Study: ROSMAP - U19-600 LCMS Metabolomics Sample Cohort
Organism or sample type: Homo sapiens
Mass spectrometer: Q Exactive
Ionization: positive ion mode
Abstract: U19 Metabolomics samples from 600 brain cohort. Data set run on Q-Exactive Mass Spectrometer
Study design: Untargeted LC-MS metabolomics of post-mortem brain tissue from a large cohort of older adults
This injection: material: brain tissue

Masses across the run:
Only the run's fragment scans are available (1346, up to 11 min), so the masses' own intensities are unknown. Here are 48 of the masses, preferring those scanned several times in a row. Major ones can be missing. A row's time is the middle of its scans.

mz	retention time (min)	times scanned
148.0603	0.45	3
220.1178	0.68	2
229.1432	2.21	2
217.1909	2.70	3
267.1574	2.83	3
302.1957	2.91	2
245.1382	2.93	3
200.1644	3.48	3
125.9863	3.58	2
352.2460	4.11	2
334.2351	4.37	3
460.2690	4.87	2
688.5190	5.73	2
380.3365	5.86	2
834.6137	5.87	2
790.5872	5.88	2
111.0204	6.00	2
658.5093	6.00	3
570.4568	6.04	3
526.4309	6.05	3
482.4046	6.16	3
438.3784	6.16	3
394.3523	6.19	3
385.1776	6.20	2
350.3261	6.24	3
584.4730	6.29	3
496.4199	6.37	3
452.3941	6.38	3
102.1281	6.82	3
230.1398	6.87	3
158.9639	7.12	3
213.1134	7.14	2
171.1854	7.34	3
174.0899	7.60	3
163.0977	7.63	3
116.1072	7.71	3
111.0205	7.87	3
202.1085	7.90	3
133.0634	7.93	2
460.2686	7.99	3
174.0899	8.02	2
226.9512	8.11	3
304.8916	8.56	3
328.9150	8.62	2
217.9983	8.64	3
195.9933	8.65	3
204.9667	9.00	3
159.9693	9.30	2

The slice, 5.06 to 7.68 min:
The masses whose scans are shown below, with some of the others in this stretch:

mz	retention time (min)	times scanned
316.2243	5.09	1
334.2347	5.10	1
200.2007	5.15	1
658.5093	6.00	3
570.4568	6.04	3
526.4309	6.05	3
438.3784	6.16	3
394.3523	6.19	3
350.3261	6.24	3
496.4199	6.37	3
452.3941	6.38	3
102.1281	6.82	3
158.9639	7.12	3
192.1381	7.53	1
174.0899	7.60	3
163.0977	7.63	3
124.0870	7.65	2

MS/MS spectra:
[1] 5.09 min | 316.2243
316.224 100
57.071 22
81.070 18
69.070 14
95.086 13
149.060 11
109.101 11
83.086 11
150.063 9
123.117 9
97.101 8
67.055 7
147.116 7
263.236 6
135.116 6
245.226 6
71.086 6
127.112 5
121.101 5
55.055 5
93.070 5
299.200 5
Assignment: Composition C18H31NNaO2+; not identified further. Another ion of the same compound would help confirm this. Confidence 0.95.
Peaks:
316.224 = C18H31NNaO2+ (precursor)
299.200 = C18H28NaO2+ loss of NH3
263.236 = C18H31O+ loss of NNaO
245.226 = C18H29+ loss of H2NNaO2
149.060 = C9H9O2+
147.116 = C11H15+ loss of C7H16NNaO2
135.116 = C10H15+ loss of C8H16NNaO2
127.112 = C8H15O+ loss of C10H16NNaO
123.117 = C9H15+ loss of C9H16NNaO2
121.101 = C9H13+ loss of C9H18NNaO2
109.101 = C8H13+
97.101 = C7H13+
95.086 = C7H11+
93.070 = C7H9+
83.086 = C6H11+
81.070 = C6H9+
71.086 = C5H11+
69.070 = C5H9+
67.055 = C5H7+
57.071 = C4H9+
55.055 = C4H7+

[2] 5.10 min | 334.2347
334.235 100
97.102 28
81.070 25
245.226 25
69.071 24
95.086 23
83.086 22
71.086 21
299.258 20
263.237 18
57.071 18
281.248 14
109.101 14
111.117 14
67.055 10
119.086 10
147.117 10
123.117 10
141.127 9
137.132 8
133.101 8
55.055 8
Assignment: Composition C18H33NNaO3+; not identified further. Another ion of the same compound would help confirm this. Confidence 0.91.
Peaks:
334.235 = C18H33NNaO3+ (precursor)
281.248 = C18H33O2+ loss of NNaO
263.237 = C18H31O+ loss of H2NNaO2
245.226 = C18H29+
147.117 = C11H15+
141.127 = C9H17O+ loss of C9H16NNaO2
137.132 = C10H17+ loss of C8H16NNaO3
133.101 = C10H13+
123.117 = C9H15+
119.086 = C9H11+
111.117 = C8H15+
109.101 = C8H13+
97.102 = C7H13+
95.086 = C7H11+
83.086 = C6H11+
81.070 = C6H9+
71.086 = C5H11+
69.071 = C5H9+
67.055 = C5H7+
57.071 = C4H9+
55.055 = C4H7+

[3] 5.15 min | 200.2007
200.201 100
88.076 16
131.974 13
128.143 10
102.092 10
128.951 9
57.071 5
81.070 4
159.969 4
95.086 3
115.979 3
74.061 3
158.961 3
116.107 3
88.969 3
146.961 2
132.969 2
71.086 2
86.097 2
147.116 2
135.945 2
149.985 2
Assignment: Likely formula C12H25NO ([M+H]+, ion C12H26NO+). Confidence 0.92.
Peaks:
200.201 = C12H26NO+ (precursor)
128.143 = C8H18N+ loss of C4H8O
116.107 = C6H14NO+ loss of C6H12
102.092 = C5H12NO+ loss of C7H14
95.086 = C7H11+
88.076 = C4H10NO+ loss of C8H16
86.097 = C5H12N+ loss of C7H14O
81.070 = C6H9+
74.061 = C3H8NO+ loss of C9H18
71.086 = C5H11+ loss of C7H15NO
57.071 = C4H9+ loss of C8H17NO

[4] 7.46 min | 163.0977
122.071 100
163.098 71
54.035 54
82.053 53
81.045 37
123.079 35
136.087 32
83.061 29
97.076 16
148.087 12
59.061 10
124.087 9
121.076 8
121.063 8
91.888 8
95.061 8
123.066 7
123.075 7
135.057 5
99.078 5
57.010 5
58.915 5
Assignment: Composition C8H11N4+; not identified further. Confidence 1.00.
Peaks:
163.098 = C8H11N4+ (precursor)
136.087 = C7H10N3+ loss of HCN
124.087 = C6H10N3+ loss of C2HN
123.079 = C6H9N3+•
123.066 = C5H7N4+ loss of C3H4
122.071 = C6H8N3+ loss of C2H3N
121.076 = C7H9N2+ loss of CH2N2
97.076 = C5H9N2+ loss of C3H2N2
95.061 = C5H7N2+ loss of C3H4N2
83.061 = C4H7N2+ loss of C4H4N2
81.045 = C4H5N2+ loss of C4H6N2
59.061 = C2H7N2+ loss of C6H4N2
54.035 = C3H4N+ loss of C5H7N3

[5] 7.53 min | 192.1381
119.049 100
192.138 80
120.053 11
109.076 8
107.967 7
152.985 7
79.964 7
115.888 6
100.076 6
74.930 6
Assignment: Composition C12H18NO+; not identified further. Confidence 1.00. Class: Benzene and substituted derivatives.
Peaks:
192.138 = C12H18NO+ (precursor)
119.049 = C8H7O+ loss of C4H11N
100.076 = C5H10NO+ loss of C7H8

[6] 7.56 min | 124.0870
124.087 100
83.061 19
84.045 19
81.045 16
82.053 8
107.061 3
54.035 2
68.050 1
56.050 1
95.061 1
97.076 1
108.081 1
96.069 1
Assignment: Composition C6H10N3+; not identified further. Confidence 1.00.
Peaks:
124.087 = C6H10N3+ (precursor)
107.061 = C6H7N2+ loss of NH3
97.076 = C5H9N2+ loss of HCN
95.061 = C5H7N2+ loss of CH3N
83.061 = C4H7N2+ loss of C2H3N
81.045 = C4H5N2+ loss of C2H5N
68.050 = C4H6N+ loss of C2H4N2
56.050 = C3H6N+ loss of C3H4N2
54.035 = C3H4N+ loss of C3H6N2

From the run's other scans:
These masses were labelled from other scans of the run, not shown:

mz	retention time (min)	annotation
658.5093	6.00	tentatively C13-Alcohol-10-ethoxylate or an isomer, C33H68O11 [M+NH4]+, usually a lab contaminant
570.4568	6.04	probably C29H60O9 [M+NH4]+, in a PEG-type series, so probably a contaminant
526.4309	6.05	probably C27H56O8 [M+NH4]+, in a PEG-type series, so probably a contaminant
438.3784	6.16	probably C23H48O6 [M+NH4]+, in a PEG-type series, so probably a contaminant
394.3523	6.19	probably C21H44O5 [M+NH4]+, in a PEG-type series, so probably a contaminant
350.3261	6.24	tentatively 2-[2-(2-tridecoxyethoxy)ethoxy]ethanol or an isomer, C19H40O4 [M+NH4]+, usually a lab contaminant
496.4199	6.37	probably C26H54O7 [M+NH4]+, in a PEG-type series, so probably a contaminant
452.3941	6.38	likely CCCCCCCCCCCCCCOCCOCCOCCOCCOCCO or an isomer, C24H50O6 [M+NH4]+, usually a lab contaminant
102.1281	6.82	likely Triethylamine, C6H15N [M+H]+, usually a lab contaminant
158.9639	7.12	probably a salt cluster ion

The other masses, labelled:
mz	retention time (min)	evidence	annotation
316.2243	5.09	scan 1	probably C18H31NNaO2+
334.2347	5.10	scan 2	probably C18H33NNaO3+
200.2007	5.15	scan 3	probably C12H25NO [M+H]+
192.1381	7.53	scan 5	C12H18NO+
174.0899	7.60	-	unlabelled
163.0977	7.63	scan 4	C8H11N4+
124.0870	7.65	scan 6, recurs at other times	C6H10N3+ (perhaps background, or a peak's tail)